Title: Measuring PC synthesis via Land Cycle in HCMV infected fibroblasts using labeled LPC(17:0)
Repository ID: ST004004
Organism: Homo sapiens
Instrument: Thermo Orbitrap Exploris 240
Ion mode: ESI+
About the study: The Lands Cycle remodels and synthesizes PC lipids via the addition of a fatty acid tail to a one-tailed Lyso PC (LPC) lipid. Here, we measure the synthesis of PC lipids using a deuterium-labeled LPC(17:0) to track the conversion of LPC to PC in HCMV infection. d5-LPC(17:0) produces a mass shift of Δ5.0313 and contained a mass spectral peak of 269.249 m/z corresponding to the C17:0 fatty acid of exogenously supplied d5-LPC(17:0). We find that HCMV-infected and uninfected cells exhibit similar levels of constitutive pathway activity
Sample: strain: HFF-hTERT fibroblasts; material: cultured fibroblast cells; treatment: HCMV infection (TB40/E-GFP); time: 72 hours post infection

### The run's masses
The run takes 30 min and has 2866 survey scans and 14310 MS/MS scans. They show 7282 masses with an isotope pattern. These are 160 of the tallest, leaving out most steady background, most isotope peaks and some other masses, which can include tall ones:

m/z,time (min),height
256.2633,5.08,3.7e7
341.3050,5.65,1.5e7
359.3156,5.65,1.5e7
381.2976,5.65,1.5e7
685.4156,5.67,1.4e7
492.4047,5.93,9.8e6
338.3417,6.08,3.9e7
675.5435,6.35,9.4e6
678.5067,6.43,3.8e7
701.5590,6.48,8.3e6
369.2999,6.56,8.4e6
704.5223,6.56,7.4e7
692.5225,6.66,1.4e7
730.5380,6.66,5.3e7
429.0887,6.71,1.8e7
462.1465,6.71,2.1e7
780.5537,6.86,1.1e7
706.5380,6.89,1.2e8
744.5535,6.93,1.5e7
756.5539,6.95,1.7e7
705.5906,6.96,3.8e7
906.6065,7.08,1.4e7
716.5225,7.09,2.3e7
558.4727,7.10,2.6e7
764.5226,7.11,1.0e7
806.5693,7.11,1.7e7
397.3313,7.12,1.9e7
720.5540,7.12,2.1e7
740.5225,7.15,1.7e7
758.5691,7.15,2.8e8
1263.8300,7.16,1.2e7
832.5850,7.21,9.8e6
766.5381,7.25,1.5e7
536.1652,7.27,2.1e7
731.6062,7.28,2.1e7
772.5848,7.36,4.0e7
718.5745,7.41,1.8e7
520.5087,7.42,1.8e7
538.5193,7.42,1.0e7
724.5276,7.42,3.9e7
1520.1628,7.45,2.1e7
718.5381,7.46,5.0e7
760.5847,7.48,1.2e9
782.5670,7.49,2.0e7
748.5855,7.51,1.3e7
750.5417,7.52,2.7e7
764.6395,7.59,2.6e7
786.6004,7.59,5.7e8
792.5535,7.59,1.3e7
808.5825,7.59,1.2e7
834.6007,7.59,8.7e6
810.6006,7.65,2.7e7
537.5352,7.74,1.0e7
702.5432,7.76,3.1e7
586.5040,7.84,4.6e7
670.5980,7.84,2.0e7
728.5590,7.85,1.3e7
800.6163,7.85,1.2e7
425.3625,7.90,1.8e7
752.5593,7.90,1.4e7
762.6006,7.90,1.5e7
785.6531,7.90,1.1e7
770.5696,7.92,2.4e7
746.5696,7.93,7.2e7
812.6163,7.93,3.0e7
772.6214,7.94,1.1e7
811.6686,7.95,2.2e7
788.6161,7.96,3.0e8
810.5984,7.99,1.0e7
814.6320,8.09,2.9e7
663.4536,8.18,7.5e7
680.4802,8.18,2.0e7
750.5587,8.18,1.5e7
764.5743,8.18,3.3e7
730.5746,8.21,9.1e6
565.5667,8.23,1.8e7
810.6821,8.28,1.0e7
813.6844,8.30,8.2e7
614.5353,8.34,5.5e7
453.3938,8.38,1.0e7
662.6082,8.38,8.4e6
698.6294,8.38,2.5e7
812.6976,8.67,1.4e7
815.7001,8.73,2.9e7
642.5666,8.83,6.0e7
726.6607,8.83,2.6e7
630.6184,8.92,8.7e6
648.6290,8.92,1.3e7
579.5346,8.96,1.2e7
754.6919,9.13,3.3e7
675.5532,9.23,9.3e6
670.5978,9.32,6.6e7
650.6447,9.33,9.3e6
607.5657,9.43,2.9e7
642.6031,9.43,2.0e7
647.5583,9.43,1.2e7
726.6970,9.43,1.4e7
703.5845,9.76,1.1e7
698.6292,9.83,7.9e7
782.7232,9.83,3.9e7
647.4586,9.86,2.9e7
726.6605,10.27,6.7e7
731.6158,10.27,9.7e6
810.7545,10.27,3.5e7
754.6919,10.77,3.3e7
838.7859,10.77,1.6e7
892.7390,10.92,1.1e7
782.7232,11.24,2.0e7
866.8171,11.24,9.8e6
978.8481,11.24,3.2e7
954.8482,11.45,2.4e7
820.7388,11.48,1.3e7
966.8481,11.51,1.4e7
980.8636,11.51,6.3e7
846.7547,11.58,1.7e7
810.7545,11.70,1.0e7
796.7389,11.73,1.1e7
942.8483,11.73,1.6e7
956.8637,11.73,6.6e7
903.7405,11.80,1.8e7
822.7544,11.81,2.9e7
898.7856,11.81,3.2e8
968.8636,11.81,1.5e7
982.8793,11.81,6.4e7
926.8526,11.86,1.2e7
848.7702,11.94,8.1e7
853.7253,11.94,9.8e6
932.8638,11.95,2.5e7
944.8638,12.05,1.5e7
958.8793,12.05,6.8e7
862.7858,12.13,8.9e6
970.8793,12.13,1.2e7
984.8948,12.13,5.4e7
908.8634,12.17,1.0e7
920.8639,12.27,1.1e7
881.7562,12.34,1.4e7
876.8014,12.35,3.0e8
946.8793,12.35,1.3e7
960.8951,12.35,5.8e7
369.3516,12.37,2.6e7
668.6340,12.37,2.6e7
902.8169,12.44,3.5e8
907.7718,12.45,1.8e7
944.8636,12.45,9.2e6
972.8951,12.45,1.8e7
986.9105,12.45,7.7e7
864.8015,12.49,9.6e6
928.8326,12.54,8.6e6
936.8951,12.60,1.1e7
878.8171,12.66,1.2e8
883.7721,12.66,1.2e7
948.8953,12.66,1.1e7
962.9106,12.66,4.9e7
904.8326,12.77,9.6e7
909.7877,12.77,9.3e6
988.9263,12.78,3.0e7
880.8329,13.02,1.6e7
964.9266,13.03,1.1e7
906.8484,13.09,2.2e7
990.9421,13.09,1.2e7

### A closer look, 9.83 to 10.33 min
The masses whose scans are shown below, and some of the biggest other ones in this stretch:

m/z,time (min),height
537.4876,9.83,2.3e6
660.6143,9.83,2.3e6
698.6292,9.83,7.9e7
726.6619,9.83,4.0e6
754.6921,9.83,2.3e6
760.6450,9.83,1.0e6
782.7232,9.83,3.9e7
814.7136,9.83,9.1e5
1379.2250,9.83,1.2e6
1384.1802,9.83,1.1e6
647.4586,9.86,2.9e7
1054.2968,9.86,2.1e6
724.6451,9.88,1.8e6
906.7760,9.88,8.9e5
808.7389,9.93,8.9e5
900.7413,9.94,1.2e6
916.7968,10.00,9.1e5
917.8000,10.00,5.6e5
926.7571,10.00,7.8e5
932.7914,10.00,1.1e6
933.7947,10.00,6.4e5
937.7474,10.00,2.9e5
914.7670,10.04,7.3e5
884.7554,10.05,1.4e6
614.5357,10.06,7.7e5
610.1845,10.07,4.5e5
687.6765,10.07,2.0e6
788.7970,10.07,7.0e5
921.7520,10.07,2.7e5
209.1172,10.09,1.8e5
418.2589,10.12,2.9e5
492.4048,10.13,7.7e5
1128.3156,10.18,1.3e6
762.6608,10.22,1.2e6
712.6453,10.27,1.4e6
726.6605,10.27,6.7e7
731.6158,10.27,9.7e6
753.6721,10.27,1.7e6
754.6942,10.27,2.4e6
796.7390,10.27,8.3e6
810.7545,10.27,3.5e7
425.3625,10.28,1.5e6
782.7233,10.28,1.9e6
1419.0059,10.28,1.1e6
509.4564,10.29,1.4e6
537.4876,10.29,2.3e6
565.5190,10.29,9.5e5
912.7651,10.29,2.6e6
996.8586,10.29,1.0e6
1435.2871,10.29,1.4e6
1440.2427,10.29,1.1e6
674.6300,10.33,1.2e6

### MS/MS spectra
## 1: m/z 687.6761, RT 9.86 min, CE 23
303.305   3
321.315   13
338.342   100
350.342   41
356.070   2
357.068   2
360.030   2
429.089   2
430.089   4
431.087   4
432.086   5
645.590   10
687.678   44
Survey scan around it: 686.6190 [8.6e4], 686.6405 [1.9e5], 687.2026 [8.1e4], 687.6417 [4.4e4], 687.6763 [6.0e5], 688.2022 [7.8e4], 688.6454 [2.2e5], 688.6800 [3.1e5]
[M+H]+ of C45H86N2O2; a weak lead is N-[[[(Z)-docos-13-enoyl]amino]methyl]docos-13-enamide, CCCCCCCCC=CCCCCCCCCCCCC(=O)NCNC(=O)CCCCCCCCCCCC=CCCCCCCCC or something close to it.
Annotated peaks:
  687.678 C45H87N2O2+ (precursor)
  350.342 C23H44NO+
  338.342 C22H44NO+
  321.315 C22H41O+

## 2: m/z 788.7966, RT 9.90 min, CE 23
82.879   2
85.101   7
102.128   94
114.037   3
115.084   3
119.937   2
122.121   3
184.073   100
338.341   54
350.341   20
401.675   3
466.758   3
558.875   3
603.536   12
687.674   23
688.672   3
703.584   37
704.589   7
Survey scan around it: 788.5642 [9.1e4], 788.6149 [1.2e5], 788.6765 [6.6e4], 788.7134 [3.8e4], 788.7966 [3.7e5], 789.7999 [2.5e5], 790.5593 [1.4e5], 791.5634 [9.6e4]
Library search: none. No formula scored well.

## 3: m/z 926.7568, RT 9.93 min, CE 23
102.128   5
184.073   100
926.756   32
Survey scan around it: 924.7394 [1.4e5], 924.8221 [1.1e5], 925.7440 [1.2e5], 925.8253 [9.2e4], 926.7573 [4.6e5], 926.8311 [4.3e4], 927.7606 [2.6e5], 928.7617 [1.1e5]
Likely formula C54H104NO8P ([M+H]+, ion C54H105NO8P+). Class: Glycerophospholipids.
Annotated peaks:
  926.756 C54H105NO8P+ (precursor)
  184.073 C5H15NO4P+
  102.128 C6H16N+

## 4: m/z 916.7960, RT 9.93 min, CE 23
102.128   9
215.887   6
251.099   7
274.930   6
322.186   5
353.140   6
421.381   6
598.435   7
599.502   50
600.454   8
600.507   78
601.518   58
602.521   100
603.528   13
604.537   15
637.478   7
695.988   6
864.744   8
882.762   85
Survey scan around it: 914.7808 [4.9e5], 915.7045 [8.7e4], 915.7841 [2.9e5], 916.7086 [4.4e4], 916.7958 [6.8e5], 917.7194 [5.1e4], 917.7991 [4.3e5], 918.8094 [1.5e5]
Tentative composition C57H106NO7+.

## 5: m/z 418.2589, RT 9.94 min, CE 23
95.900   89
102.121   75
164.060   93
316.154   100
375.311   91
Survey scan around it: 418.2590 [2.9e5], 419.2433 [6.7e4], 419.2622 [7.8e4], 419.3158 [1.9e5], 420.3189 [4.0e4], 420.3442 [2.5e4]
Tentative composition C24H36NO5+. Much of the strong signal is not assigned to this ion.

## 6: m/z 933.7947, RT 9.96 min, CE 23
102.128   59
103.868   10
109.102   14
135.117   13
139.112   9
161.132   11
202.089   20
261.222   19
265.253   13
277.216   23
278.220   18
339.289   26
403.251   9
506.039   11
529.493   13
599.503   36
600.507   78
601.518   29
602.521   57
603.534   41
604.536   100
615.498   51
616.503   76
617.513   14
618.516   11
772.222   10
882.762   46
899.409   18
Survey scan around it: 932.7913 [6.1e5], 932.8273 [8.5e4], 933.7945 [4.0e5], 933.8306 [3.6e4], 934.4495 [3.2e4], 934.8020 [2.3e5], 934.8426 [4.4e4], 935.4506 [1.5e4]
Tentative composition C57H106NO8+. The selected precursor is its M+1 isotope peak.

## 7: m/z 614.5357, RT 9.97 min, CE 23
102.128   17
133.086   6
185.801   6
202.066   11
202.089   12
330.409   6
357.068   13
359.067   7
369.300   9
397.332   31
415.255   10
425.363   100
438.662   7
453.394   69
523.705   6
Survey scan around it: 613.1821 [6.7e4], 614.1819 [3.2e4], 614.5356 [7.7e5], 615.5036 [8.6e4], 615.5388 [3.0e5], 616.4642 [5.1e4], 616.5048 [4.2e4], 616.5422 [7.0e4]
Likely formula C36H68O6 ([M+NH4]+, ion C36H72NO6+).
Annotated peaks:
  453.394 C28H53O4+ (C8H19NO2 lost)
  425.363 C26H49O4+ (C10H23NO2 lost)
  397.332 C24H45O4+
  369.300 C22H41O4+

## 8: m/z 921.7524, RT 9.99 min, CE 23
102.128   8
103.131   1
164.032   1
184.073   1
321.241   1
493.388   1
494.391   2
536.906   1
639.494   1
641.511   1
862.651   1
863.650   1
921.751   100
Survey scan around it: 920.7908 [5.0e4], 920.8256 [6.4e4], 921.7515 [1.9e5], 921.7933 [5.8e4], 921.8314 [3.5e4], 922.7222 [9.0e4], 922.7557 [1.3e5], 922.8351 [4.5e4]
Tentative composition C57H102NaO7+. This ion alone may not settle the call.

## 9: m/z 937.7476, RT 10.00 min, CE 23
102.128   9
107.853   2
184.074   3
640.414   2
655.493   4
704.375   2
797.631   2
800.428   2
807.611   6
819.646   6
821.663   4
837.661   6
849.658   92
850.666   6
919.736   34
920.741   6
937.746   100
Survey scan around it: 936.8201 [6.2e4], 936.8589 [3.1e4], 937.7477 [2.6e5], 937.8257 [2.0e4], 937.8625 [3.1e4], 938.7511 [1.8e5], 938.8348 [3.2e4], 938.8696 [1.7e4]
Tentative composition C57H102NaO8+.
Annotated peaks:
  937.746 C57H102NaO8+ (precursor)
  919.736 C57H100NaO7+ (H2O lost)
  849.658 C52H90NaO7+ (C5H12O lost)
  821.663 C51H90NaO6+ (C6H12O2 lost)
  819.646 C51H88NaO6+ (C6H14O2 lost)
  807.611 C49H84NaO7+ (C8H18O lost)

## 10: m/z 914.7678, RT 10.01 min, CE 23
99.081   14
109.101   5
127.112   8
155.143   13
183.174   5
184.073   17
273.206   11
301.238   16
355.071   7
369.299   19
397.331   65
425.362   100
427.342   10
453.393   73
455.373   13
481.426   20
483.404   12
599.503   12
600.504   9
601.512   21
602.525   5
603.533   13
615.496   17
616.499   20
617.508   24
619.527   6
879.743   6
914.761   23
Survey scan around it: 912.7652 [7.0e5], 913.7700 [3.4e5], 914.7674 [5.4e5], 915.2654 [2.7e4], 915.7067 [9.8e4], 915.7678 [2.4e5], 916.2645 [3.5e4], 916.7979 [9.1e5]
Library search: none. No formula scored well.

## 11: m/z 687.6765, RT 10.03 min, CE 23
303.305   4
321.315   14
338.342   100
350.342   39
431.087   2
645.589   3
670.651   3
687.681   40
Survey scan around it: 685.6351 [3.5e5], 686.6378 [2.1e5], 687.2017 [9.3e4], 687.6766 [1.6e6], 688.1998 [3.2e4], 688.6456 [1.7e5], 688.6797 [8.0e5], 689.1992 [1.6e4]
[M+H]+ of C45H86N2O2; a weak lead is N-[[[(Z)-docos-13-enoyl]amino]methyl]docos-13-enamide, CCCCCCCCC=CCCCCCCCCCCCC(=O)NCNC(=O)CCCCCCCCCCCC=CCCCCCCCC or something close to it.
Annotated peaks:
  687.681 C45H87N2O2+ (precursor)
  350.342 C23H44NO+
  338.342 C22H44NO+
  321.315 C22H41O+

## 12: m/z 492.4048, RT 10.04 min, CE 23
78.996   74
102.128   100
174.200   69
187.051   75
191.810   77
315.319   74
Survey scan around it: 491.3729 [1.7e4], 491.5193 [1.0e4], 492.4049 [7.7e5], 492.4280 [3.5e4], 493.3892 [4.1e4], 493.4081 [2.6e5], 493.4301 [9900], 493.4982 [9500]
Composition C30H54NO4+; not identified further. A better scan would help confirm this. Much of the strong signal is not assigned to this ion.

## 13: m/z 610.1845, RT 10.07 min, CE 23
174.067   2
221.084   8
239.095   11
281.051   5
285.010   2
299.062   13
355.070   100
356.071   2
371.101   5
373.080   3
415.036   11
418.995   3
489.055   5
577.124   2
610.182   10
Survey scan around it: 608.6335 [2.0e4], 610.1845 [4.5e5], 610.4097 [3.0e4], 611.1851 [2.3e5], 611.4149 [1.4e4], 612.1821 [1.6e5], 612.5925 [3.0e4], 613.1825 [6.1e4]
Reads as siloxane background ion.

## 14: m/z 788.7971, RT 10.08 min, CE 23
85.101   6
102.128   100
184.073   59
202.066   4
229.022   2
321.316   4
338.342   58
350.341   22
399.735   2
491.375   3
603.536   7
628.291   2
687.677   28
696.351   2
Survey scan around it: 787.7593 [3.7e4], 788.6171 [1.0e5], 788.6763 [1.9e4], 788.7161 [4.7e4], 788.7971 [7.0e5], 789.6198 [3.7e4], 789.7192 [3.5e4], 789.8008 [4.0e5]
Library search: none. No formula scored well.

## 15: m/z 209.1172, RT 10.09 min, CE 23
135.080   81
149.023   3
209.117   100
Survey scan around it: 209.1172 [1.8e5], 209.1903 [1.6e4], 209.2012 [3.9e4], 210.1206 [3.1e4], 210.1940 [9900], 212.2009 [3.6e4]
Composition C12H17O3+; not identified further.
Annotated peaks:
  209.117 C12H17O3+ (precursor)
  135.080 C9H11O+ (C3H6O2 lost)

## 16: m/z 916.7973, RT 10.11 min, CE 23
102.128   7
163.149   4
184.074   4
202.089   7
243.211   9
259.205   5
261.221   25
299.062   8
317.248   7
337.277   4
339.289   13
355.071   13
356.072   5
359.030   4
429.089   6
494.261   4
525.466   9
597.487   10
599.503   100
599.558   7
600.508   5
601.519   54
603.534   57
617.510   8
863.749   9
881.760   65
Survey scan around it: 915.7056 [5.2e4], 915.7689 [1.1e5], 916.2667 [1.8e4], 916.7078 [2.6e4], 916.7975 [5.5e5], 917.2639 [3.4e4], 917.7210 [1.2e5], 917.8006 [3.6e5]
Composition C57H106NO7+; not identified further. Class: Glycerolipids.
Annotated peaks:
  881.760 C57H101O6+ (H2O + NH3 lost)
  863.749 C57H99O5+ (2 H2O + NH3 lost)
  603.534 C39H71O4+
  601.519 C39H69O4+
  599.503 C39H67O4+
  525.466 C36H61O2+
  339.289 C21H39O3+
  317.248 C21H33O2+
  261.221 C18H29O+
  259.205 C18H27O+
  243.211 C18H27+
  163.149 C12H19+

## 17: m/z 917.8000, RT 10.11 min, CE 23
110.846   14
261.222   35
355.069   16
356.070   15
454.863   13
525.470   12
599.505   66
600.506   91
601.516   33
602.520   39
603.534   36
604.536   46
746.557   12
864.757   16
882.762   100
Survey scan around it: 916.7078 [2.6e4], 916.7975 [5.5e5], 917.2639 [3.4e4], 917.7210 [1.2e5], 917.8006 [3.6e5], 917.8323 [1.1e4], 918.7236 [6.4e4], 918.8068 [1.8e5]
Composition C57H106NO7+; not identified further. The selected precursor is its M+1 isotope peak.

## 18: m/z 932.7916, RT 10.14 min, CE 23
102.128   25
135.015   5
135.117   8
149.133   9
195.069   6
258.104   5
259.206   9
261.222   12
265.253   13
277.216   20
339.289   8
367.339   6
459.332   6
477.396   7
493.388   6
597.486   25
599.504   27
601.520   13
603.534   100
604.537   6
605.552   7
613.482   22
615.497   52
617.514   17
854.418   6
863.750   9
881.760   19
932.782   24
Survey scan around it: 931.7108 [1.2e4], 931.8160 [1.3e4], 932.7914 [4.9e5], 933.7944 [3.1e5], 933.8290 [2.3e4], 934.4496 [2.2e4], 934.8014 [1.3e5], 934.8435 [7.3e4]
Tentative composition C57H106NO8+.
Annotated peaks:
  932.782 C57H106NO8+ (precursor)
  617.514 C39H69O5+
  615.497 C39H67O5+
  603.534 C39H71O4+
  601.520 C39H69O4+
  599.504 C39H67O4+
  493.388 C30H53O5+
  459.332 C25H47O7+
  339.289 C21H39O3+
  277.216 C18H29O2+
  265.253 C18H33O+
  261.222 C18H29O+
  259.206 C18H27O+
  149.133 C11H17+
  135.117 C10H15+

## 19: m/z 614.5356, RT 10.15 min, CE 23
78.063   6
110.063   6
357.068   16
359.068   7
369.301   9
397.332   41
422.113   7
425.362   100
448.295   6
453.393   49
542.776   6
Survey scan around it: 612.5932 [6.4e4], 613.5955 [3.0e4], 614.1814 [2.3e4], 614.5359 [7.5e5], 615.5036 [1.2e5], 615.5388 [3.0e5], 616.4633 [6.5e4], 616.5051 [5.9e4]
Likely formula C36H68O6 ([M+NH4]+, ion C36H72NO6+). Class: Glycerolipids.
Annotated peaks:
  453.393 C28H53O4+ (C8H19NO2 lost)
  425.362 C26H49O4+ (C10H23NO2 lost)
  397.332 C24H45O4+
  369.301 C22H41O4+

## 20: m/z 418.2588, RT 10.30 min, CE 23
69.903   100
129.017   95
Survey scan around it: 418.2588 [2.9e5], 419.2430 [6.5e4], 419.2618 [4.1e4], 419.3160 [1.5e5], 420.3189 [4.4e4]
Tentative composition C24H36NO5+. This ion alone may not settle the call.

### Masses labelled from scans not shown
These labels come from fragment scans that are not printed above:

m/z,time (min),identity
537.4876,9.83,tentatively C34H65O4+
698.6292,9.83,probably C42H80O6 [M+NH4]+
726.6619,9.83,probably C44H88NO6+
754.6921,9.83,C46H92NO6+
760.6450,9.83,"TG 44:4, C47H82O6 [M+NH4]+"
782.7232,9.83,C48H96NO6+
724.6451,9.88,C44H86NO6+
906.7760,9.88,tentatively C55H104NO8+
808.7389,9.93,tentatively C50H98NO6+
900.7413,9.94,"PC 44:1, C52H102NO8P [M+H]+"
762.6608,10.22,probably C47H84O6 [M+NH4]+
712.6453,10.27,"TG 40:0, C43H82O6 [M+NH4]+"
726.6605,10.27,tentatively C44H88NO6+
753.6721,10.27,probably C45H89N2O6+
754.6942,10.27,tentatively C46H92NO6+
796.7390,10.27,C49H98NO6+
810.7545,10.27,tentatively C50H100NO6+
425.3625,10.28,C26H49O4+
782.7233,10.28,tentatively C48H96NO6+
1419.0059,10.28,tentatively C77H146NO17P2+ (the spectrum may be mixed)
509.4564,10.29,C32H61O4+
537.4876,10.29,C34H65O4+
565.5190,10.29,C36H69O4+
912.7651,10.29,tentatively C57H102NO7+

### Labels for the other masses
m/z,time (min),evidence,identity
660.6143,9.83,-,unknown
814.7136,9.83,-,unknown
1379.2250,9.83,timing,probably [2M+NH4]+ of the molecule that gives 698.6292 (C42H80O6)
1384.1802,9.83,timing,probably [2M+Na]+ of the molecule that gives 698.6292 (C42H80O6)
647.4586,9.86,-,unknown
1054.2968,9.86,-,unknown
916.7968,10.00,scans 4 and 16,tentatively C57H106NO7+
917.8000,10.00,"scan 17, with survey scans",probably an isotope peak of 916.7968
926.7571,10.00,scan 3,probably C54H104NO8P [M+H]+
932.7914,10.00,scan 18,tentatively C57H106NO8+
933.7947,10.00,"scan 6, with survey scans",probably an isotope peak of 932.7914
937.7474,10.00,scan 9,tentatively C57H102NaO8+
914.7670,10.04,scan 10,unknown
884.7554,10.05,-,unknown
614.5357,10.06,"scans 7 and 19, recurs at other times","probably C36H68O6 [M+NH4]+ (perhaps background, or a peak's tail)"
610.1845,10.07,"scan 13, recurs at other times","probably a siloxane background ion (perhaps background, or a peak's tail)"
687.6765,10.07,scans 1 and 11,"tentatively N-[[[(Z)-docos-13-enoyl]amino]methyl]docos-13-enamide or an isomer, C45H86N2O2 [M+H]+, usually a lab contaminant"
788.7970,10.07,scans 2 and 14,unknown
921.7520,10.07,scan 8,tentatively C57H102NaO7+
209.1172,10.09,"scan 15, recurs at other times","C12H17O3+ (perhaps background, or a peak's tail)"
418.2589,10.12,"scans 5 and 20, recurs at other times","tentatively C24H36NO5+ (the spectrum may be mixed) (perhaps background, or a peak's tail)"
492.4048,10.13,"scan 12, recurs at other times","probably C30H54NO4+ (the spectrum may be mixed) (perhaps background, or a peak's tail)"
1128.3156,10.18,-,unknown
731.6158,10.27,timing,probably [M+Na]+ of the molecule that gives 726.6605 (tentatively C44H84O6)
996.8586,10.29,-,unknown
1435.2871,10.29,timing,probably [2M+NH4]+ of the molecule that gives 726.6605 (tentatively C44H84O6)
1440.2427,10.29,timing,probably [2M+Na]+ of the molecule that gives 726.6605 (tentatively C44H84O6)
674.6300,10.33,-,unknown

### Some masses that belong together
- At 9.83 min, 3 masses probably come from one molecule, C42H80O6: 698.6292 [M+NH4]+, 1384.1802 [2M+Na]+ and 1379.2250 [2M+NH4]+.
- At 10.27 min, 4 masses probably come from one molecule, C44H84O6: 726.6605 [M+NH4]+, 731.6158 [M+Na]+, 1440.2427 [2M+Na]+ and 1435.2871 [2M+NH4]+.